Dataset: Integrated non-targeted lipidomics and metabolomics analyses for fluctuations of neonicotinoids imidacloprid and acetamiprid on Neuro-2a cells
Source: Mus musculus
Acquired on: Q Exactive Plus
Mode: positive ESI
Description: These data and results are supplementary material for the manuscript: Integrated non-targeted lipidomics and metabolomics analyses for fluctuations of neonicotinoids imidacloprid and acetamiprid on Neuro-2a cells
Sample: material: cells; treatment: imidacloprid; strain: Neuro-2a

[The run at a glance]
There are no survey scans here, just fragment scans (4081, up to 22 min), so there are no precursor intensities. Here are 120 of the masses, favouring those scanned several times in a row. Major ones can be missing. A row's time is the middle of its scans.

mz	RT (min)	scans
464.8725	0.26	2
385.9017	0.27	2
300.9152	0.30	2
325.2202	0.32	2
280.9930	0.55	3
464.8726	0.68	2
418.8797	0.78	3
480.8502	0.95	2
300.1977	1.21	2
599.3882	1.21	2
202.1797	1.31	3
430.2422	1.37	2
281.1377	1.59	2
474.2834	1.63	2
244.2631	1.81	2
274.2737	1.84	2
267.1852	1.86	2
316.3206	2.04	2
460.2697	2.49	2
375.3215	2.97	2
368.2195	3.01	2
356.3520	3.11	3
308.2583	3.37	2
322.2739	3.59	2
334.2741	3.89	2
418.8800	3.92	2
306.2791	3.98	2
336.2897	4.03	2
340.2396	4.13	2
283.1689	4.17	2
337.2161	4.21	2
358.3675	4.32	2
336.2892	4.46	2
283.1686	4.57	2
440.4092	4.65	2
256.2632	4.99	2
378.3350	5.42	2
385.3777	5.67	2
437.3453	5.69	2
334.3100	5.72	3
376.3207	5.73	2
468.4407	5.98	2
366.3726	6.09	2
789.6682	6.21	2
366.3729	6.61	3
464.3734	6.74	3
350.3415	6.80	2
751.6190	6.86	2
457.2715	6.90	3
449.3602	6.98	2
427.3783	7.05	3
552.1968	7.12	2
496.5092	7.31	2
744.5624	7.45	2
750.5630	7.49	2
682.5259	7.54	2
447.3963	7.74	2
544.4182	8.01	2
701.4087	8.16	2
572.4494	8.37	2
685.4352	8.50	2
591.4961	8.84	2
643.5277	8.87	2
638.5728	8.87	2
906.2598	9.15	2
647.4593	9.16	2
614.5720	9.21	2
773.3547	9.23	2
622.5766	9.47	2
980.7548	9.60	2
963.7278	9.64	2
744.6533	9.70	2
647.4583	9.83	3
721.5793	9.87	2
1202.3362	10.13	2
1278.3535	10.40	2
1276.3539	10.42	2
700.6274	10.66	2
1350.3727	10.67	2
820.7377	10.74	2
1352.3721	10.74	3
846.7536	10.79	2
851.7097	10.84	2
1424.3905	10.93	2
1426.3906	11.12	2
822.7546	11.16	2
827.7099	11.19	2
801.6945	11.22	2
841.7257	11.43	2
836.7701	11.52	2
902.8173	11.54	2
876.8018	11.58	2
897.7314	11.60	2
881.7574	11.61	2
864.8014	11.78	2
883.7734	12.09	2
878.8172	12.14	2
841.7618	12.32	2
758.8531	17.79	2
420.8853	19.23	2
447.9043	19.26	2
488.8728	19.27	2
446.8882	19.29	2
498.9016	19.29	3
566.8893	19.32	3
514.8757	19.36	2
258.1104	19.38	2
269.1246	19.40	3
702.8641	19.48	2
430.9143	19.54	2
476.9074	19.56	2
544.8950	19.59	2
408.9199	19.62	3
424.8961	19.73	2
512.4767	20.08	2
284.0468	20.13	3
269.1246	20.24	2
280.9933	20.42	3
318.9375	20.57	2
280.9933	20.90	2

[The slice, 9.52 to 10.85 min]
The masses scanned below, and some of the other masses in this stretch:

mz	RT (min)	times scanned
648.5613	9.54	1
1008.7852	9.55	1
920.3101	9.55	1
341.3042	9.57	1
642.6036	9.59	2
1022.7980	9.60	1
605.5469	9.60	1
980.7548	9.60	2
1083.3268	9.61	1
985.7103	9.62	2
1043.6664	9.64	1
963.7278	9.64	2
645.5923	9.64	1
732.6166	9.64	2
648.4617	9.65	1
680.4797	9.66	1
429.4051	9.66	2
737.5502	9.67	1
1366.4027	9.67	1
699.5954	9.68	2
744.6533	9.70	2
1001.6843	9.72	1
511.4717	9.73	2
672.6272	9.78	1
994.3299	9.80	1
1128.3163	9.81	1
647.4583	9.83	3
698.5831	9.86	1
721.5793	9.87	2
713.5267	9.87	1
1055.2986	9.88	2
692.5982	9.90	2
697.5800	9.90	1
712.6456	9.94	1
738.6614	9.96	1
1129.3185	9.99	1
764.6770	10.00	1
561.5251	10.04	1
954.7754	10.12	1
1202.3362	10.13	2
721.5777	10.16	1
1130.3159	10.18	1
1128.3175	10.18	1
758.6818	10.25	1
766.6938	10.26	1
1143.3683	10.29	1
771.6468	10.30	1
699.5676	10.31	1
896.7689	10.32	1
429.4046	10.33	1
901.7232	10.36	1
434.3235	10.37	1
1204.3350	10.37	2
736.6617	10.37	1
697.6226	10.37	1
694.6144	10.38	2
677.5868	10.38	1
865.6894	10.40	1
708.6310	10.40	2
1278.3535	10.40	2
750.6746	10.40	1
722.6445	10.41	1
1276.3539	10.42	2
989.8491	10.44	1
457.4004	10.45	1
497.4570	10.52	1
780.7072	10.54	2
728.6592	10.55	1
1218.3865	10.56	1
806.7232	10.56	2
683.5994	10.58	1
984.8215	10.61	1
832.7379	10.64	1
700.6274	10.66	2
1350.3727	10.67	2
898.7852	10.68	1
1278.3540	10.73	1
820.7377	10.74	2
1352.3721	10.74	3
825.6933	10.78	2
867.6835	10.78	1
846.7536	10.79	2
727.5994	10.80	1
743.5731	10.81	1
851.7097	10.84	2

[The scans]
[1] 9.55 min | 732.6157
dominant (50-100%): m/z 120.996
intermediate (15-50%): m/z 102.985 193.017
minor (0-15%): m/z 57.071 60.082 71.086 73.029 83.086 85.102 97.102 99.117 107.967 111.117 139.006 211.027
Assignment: Ion formula probably C42H86NO6S+.
Structure candidates for C42H82O6S [M+NH4]+, most likely first: 0.24 octadecyl 3-(3-octadecoxy-3-oxopropyl)sulfonylpropanoate, CCCCCCCCCCCCCCCCCCOC(=O)CCS(=O)(=O)CCC(=O)OCCCCCCCCCCCCCCCCCC; 0.76 other
Peaks: 193.017 = C6H9O5S+; 120.996 = C3H5O3S+; 102.985 = C3H3O2S+; 85.102 = C6H13+; 71.086 = C5H11+; 57.071 = C4H9+

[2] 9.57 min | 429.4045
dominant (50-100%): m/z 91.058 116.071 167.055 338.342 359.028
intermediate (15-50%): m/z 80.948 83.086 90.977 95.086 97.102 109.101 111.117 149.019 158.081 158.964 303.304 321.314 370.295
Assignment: Neutral losses: C3H9NO2 to 338.342. Low-mass fragments fit 116.071 C5H10NO2+, 111.117 C8H15+, 109.101 C8H13+, 97.102 C7H13+, 95.086 C7H11+, 83.086 C6H11+. No confident formula. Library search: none.

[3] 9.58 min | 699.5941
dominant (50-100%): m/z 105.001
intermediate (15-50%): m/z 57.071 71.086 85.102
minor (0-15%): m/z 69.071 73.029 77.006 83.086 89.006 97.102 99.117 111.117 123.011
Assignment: Ion formula probably C42H83O5S+.
Peaks: 123.011 = C3H7O3S+; 111.117 = C8H15+; 105.001 = C3H5O2S+; 99.117 = C7H15+; 97.102 = C7H13+; 85.102 = C6H13+; 83.086 = C6H11+; 77.006 = C2H5OS+; 73.029 = C3H5O2+; 71.086 = C5H11+; 69.071 = C5H9+; 57.071 = C4H9+

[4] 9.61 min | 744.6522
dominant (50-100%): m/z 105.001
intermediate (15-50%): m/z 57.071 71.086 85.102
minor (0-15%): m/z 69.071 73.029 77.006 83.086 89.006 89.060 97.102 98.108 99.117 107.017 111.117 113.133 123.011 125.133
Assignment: Ion C44H90NO5S+, likely [M+NH4]+ of C44H86O5S; structure open.
Peaks: 123.011 = C3H7O3S+; 111.117 = C8H15+; 105.001 = C3H5O2S+; 99.117 = C7H15+; 97.102 = C7H13+; 89.006 = C3H5OS+; 85.102 = C6H13+; 83.086 = C6H11+; 77.006 = C2H5OS+; 73.029 = C3H5O2+; 71.086 = C5H11+; 69.071 = C5H9+; 57.071 = C4H9+

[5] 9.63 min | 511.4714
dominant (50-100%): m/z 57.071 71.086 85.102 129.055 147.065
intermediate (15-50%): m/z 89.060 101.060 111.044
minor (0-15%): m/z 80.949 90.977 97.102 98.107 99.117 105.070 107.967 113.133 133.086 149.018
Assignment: The ion is C32H63O4+. A better scan would help confirm this.
Peaks: 147.065 = C6H11O4+; 129.055 = C6H9O3+; 113.133 = C8H17+; 111.044 = C6H7O2+; 105.070 = C8H9+; 101.060 = C5H9O2+; 99.117 = C7H15+; 97.102 = C7H13+; 85.102 = C6H13+; 71.086 = C5H11+; 57.071 = C4H9+

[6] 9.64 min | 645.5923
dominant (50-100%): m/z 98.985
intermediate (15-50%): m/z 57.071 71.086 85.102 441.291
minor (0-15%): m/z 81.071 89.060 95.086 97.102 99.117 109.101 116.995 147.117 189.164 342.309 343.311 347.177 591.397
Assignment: Ion C39H82O4P+, likely [M+H]+ of C39H81O4P; structure open.
Structure candidates for C39H81O4P [M+H]+, most likely first: 0.06 tris(11-methyldodecyl) phosphate, CC(C)CCCCCCCCCCOP(=O)(OCCCCCCCCCCC(C)C)OCCCCCCCCCCC(C)C; 0.05 tritridecyl phosphate, CCCCCCCCCCCCCOP(=O)(OCCCCCCCCCCCCC)OCCCCCCCCCCCCC; 0.89 other
Peaks: 147.117 = C11H15+; 98.985 = H4O4P+; 95.086 = C7H11+; 85.102 = C6H13+; 71.086 = C5H11+; 57.071 = C4H9+

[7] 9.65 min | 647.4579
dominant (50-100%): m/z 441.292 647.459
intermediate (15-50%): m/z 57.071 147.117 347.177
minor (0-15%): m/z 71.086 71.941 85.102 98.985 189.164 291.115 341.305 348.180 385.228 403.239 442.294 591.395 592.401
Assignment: Tentatively Irgafos 168, CC(C)(C)c1ccc(OP(Oc2ccc(C(C)(C)C)cc2C(C)(C)C)Oc2ccc(C(C)(C)C)cc2C(C)(C)C)c(C(C)(C)C)c1 (C42H63O3P, [M+H]+).
Structure candidates for C42H63O3P [M+H]+, most likely first: 0.58 Irgafos 168, CC(C)(C)c1ccc(OP(Oc2ccc(C(C)(C)C)cc2C(C)(C)C)Oc2ccc(C(C)(C)C)cc2C(C)(C)C)c(C(C)(C)C)c1; 0.07 tris(3,5-ditert-butylphenyl) phosphite, CC(C)(C)c1cc(OP(Oc2cc(C(C)(C)C)cc(C(C)(C)C)c2)Oc2cc(C(C)(C)C)cc(C(C)(C)C)c2)cc(C(C)(C)C)c1; 0.35 other
Peaks: 647.459 = C42H64O3P+ precursor; 591.395 = C38H56O3P+ loss of C4H8; 403.239 = C24H36O3P+; 347.177 = C20H28O3P+; 291.115 = C16H20O3P+; 189.164 = C14H21+; 147.117 = C11H15+; 85.102 = C6H13+; 71.086 = C5H11+; 57.071 = C4H9+

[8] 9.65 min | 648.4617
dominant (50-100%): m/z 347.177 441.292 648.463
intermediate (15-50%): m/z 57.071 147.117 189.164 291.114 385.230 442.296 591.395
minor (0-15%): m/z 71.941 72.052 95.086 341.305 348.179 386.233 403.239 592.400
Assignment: Ion C42H64O3P+, likely [M+H]+ of C42H63O3P; structure open. The selected precursor is its M+1 isotope peak.

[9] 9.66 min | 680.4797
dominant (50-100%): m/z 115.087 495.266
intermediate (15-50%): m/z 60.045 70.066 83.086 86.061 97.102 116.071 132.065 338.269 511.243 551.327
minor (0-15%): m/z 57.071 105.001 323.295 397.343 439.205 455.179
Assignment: Ion formula probably C42H67NO4P+. This ion alone may not settle the call.

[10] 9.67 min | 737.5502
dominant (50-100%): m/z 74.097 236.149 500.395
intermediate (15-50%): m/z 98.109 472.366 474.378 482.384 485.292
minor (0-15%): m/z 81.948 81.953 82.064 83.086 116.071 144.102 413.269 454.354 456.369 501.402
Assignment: Ion formula probably C42H82KO5S+. This ion alone may not settle the call.

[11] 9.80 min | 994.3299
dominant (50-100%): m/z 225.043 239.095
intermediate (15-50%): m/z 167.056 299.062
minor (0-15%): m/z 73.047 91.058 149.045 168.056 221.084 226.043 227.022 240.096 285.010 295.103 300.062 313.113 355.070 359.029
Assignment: Reads as siloxane background ion.

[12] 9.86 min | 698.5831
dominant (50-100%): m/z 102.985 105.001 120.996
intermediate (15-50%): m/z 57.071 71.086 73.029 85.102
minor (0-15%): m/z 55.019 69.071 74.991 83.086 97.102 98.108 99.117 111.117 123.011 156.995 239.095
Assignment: Low-mass fragments fit 99.117 C7H15+, 97.102 C7H13+, 85.102 C6H13+, 73.029 C3H5O2+, 71.086 C5H11+, 57.071 C4H9+, 55.019 C3H3O+. No confident formula. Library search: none.

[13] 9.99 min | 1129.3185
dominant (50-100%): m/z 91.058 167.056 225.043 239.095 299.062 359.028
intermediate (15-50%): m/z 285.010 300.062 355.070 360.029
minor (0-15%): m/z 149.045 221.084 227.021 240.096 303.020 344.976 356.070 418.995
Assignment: Reads as siloxane background ion.

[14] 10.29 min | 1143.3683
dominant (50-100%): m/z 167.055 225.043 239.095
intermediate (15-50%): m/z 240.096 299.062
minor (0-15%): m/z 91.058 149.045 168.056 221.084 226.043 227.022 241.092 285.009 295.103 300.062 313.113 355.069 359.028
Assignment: Reads as siloxane background ion.

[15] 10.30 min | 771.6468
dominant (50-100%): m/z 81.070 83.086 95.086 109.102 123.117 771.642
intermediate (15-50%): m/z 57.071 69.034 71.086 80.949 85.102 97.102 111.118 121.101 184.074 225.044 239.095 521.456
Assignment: Low-mass fragments fit 121.101 C9H13+, 111.118 C8H15+, 109.102 C8H13+, 97.102 C7H13+, 95.086 C7H11+, 85.102 C6H13+, 83.086 C6H11+, 81.070 C6H9+, 71.086 C5H11+, 69.034 C4H5O+, 57.071 C4H9+. No confident formula. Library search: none.

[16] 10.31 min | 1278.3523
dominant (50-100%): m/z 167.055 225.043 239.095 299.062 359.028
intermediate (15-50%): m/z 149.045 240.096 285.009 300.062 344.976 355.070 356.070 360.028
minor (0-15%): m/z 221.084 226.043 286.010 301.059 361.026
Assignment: Reads as siloxane background ion.

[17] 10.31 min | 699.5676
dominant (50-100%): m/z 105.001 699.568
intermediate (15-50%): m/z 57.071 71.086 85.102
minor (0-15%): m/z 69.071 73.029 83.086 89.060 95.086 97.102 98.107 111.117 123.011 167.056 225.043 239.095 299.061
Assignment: Ion C46H76NaO3+, likely [M+Na]+ of C46H76O3; structure open. This ion alone may not settle the call.
Peaks: 699.568 = C46H76NaO3+ precursor; 111.117 = C8H15+; 97.102 = C7H13+; 95.086 = C7H11+; 85.102 = C6H13+; 83.086 = C6H11+; 73.029 = C3H5O2+; 71.086 = C5H11+; 69.071 = C5H9+; 57.071 = C4H9+

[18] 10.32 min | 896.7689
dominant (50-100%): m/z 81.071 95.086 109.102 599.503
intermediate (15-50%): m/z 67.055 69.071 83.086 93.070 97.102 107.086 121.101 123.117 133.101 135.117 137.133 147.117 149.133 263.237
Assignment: Lipid: TG 54:6 (C57H98O6, [M+NH4]+).
Peaks: 599.503 = C39H67O4+; 263.237 = C18H31O+; 149.133 = C11H17+; 147.117 = C11H15+; 137.133 = C10H17+; 135.117 = C10H15+; 133.101 = C10H13+; 121.101 = C9H13+; 109.102 = C8H13+; 107.086 = C8H11+; 97.102 = C7H13+; 95.086 = C7H11+; 93.070 = C7H9+; 83.086 = C6H11+; 81.071 = C6H9+; 69.071 = C5H9+; 67.055 = C5H7+

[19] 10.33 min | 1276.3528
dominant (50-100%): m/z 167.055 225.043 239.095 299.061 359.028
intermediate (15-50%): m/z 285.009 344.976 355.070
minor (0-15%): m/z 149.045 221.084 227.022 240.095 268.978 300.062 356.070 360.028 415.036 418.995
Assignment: Reads as siloxane background ion.

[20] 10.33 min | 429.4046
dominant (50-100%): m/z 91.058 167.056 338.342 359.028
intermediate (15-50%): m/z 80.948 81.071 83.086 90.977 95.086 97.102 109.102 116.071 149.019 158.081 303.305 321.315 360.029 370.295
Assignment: Neutral losses: C3H9NO2 to 338.342. Low-mass fragments fit 116.071 C5H10NO2+, 109.102 C8H13+, 97.102 C7H13+, 95.086 C7H11+, 83.086 C6H11+, 81.071 C6H9+. No confident formula. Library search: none.

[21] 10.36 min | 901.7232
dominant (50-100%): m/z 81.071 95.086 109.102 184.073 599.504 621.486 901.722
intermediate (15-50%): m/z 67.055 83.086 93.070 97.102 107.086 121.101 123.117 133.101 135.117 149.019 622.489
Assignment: Comes out with scan 18, and together they fit one molecule, C57H98O6, as [M+NH4]+ there and [M+Na]+ here. Without that clue: Low-mass fragments fit 135.117 C10H15+, 133.101 C10H13+, 121.101 C9H13+, 109.102 C8H13+, 107.086 C8H11+, 97.102 C7H13+, 95.086 C7H11+, 93.070 C7H9+, 83.086 C6H11+, 81.071 C6H9+, 67.055 C5H7+. No confident formula. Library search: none.

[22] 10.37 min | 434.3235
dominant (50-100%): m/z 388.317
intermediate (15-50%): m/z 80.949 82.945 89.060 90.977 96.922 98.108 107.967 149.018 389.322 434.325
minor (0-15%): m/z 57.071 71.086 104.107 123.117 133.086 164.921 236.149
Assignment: Low-mass fragments fit 133.086 C6H13O3+, 104.107 C5H14NO+, 89.060 C4H9O2+, 71.086 C5H11+, 57.071 C4H9+. Often a marker: 89.060 (polyethylene glycol unit); isomers are possible. No confident formula. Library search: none.

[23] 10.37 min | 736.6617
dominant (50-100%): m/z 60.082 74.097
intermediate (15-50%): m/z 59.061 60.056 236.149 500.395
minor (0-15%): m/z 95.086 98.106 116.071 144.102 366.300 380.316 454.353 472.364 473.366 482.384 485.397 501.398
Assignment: Low-mass fragments fit 116.071 C5H10NO2+, 74.097 C4H12N+, 60.082 C3H10N+, 59.061 C2H7N2+. No confident formula. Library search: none.

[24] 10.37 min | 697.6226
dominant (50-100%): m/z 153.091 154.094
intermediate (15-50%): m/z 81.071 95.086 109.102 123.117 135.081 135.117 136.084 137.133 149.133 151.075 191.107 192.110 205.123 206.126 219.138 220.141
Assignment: Low-mass fragments fit 149.133 C11H17+, 137.133 C10H17+, 135.117 C10H15+, 135.081 C9H11O+, 109.102 C8H13+, 95.086 C7H11+, 81.071 C6H9+. No confident formula. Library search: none.

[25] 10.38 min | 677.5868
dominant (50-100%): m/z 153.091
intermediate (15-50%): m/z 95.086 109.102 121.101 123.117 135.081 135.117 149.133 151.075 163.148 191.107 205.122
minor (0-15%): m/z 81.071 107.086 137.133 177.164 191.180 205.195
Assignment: Appears at about the same time as scan 17, and together they fit one molecule, C46H76O3, as [M+Na]+ there and [M+H]+ here. The ion is then C46H77O3+.
Structure candidates for C46H76O3 [M+H]+, most likely first: 0.14 CCCCCCCCCCCCCCCCCC(=O)Oc1cc2c(c(C)c1C)OC(C)(CCC=C(C)CCC=C(C)CCC=C(C)C)CC2 (in silico); 0.04 CC(C)=CCCC(C)=CCCC(C)=CCCC(=O)Oc1c(C)c(C)c2c(c1C)CCC(C)(CCCC(C)CCCC(C)CCCC(C)C)O2; 0.82 other
Peaks: 205.195 = C15H25+; 205.122 = C13H17O2+; 191.180 = C14H23+; 191.107 = C12H15O2+; 177.164 = C13H21+; 163.148 = C12H19+; 153.091 = C9H13O2+; 151.075 = C9H11O2+; 149.133 = C11H17+; 137.133 = C10H17+; 135.117 = C10H15+; 135.081 = C9H11O+; 121.101 = C9H13+; 109.102 = C8H13+; 107.086 = C8H11+; 95.086 = C7H11+; 81.071 = C6H9+

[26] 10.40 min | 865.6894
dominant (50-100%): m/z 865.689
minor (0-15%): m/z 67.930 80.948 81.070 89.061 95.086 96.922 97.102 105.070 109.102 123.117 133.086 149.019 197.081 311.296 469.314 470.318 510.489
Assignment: Tentatively CCCCCCCCCCCCCCCCCC(=O)OCC1OC(OC2CCC3(C)C(=CCC4C3CCC3(C)C(C(C)CCC(CC)C(C)C)CCC43)C2)C(O)C(O)C1O or a related isomer (C53H94O7, [M+Na]+).
Peaks: 865.689 = C53H94NaO7+ precursor; 469.314 = C24H46NaO7+; 311.296 = C20H39O2+; 197.081 = C10H13O4+; 109.102 = C8H13+; 105.070 = C8H9+; 97.102 = C7H13+; 95.086 = C7H11+; 81.070 = C6H9+

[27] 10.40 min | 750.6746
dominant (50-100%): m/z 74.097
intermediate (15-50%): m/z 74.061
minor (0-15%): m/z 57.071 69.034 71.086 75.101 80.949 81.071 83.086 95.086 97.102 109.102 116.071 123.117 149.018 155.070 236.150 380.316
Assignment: Low-mass fragments fit 74.097 C4H12N+, 74.061 C3H8NO+, 69.034 C4H5O+. Tentative formulas, best first: C50H88NO3+, score 0.79. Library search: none.

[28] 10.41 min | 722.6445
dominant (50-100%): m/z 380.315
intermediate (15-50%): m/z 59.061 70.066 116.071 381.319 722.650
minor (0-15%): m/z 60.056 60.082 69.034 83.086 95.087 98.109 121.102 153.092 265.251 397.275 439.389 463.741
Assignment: Low-mass fragments fit 116.071 C5H10NO2+, 70.066 C4H8N+, 60.082 C3H10N+, 59.061 C2H7N2+. Often a marker: 70.066 (proline immonium); isomers are possible. No confident formula. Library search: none.

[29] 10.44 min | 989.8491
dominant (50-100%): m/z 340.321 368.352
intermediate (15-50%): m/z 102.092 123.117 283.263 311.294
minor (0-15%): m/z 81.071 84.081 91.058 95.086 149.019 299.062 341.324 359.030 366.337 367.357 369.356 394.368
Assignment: Low-mass fragments fit 102.092 C5H12NO+, 81.071 C6H9+. No confident formula. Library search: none.

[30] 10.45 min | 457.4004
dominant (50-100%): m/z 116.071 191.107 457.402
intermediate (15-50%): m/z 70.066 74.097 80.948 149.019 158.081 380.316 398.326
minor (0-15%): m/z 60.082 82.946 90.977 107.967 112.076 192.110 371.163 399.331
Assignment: Low-mass fragments fit 116.071 C5H10NO2+, 112.076 C6H10NO+, 74.097 C4H12N+, 70.066 C4H8N+, 60.082 C3H10N+. Often a marker: 70.066 (proline immonium); isomers are possible. Tentative formulas, best first: C26H53N2O4+, score 0.32. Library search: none.

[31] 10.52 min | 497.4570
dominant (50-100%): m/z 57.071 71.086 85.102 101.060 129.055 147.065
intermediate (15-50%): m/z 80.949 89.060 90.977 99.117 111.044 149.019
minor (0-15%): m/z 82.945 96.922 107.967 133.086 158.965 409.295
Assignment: Low-mass fragments fit 133.086 C6H13O3+, 129.055 C6H9O3+, 111.044 C6H7O2+, 101.060 C5H9O2+, 99.117 C7H15+, 89.060 C4H9O2+, 85.102 C6H13+, 71.086 C5H11+, 57.071 C4H9+. Often a marker: 89.060 (polyethylene glycol unit); isomers are possible. No confident formula. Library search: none.

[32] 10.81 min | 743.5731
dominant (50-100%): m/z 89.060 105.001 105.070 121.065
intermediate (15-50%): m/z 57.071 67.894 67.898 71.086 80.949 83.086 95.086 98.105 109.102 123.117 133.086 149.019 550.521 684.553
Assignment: Low-mass fragments fit 109.102 C8H13+, 105.070 C8H9+, 95.086 C7H11+, 89.060 C4H9O2+, 83.086 C6H11+, 71.086 C5H11+, 57.071 C4H9+. Often a marker: 89.060 (polyethylene glycol unit); isomers are possible. No confident formula. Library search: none.

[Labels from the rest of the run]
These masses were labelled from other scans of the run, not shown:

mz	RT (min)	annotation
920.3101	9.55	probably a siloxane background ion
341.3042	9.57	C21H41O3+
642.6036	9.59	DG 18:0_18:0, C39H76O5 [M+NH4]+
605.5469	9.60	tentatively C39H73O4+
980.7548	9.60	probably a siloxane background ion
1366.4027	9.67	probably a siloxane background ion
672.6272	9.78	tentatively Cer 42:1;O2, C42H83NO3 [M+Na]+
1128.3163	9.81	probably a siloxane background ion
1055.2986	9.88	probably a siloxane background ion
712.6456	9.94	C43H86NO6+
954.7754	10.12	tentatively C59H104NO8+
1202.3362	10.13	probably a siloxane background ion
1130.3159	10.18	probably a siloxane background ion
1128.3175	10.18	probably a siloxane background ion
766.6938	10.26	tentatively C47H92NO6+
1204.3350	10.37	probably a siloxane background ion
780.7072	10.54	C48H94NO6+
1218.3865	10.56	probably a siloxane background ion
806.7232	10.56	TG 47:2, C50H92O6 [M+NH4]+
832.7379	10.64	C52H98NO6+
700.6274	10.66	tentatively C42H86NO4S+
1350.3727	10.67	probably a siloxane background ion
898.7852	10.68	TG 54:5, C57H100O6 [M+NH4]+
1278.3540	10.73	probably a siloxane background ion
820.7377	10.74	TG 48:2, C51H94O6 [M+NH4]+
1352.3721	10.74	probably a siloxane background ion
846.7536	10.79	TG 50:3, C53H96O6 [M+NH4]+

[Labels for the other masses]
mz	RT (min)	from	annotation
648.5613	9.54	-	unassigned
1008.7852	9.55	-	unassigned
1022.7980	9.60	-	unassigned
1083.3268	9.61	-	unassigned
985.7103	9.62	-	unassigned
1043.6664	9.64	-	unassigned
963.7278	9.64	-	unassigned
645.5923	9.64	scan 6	probably C39H81O4P [M+H]+
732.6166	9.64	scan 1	tentatively C42H86NO6S+
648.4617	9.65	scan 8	perhaps an isotope peak of C42H64O3P+
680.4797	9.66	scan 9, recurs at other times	tentatively C42H67NO4P+ (perhaps background, or a peak's tail)
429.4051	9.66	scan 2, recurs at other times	unassigned (perhaps background, or a peak's tail)
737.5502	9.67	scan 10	tentatively C42H82KO5S+
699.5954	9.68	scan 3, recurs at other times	tentatively C42H83O5S+ (perhaps background, or a peak's tail)
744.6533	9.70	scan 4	probably C44H86O5S [M+NH4]+
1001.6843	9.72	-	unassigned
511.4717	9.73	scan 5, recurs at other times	probably C32H63O4+ (perhaps background, or a peak's tail)
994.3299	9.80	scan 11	probably a siloxane background ion
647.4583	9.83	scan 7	tentatively Irgafos 168, C42H63O3P [M+H]+, usually a lab contaminant
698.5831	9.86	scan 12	unassigned
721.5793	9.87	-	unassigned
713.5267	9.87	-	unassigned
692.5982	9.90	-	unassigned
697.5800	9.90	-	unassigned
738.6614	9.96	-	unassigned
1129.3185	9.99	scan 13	probably a siloxane background ion
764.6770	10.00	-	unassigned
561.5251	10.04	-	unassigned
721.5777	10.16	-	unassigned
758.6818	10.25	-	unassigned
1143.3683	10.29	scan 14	probably a siloxane background ion
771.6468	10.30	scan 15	unassigned
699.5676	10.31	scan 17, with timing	probably [M+Na]+ of the molecule that gives 677.5868 (C46H76O3)
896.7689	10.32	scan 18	TG 54:6, C57H98O6 [M+NH4]+
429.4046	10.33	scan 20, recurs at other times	unassigned (perhaps background, or a peak's tail)
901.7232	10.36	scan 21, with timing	probably [M+Na]+ of the molecule that gives 896.7689 (TG 54:6)
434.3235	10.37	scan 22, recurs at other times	unassigned (perhaps background, or a peak's tail)
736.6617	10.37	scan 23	unassigned
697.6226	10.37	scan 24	unassigned
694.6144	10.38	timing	probably [M+NH4]+ of the molecule that gives 677.5868 (C46H76O3)
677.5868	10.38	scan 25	probably C46H76O3 [M+H]+
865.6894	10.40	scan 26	tentatively CCCCCCCCCCCCCCCCCC(=O)OCC1OC(OC2CCC3(C)C(=CCC4C3CCC3(C)C(C(C)CCC(CC)C(C)C)CCC43)C2)C(O)C(O)C1O or an isomer, C53H94O7 [M+Na]+
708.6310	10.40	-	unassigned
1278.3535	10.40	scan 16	probably a siloxane background ion
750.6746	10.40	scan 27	unassigned
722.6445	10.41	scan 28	unassigned
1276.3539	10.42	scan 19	probably a siloxane background ion
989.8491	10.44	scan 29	unassigned
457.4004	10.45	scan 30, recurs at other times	unassigned (perhaps background, or a peak's tail)
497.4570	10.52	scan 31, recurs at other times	unassigned (perhaps background, or a peak's tail)
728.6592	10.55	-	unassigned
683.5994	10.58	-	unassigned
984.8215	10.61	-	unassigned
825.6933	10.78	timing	probably [M+Na]+ of the molecule that gives 820.7377 (TG 48:2)
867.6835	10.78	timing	probably [M+K]+ of the molecule that gives 846.7536 (TG 50:3)
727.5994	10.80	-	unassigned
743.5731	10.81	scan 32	unassigned
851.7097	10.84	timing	probably [M+Na]+ of the molecule that gives 846.7536 (TG 50:3)

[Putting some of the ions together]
- At 10.32 min, 2 masses probably come from one molecule, TG 54:6 (C57H98O6): 896.7689 [M+NH4]+ and 901.7232 [M+Na]+.
- At 10.38 min, 3 masses probably come from one molecule, C46H76O3: 677.5868 [M+H]+, 699.5676 [M+Na]+ and 694.6144 [M+NH4]+.
- At 10.74 min, 2 masses probably come from one molecule, TG 48:2 (C51H94O6): 820.7377 [M+NH4]+ and 825.6933 [M+Na]+.
- At 10.79 min, 3 masses probably come from one molecule, TG 50:3 (C53H96O6): 846.7536 [M+NH4]+, 851.7097 [M+Na]+ and 867.6835 [M+K]+.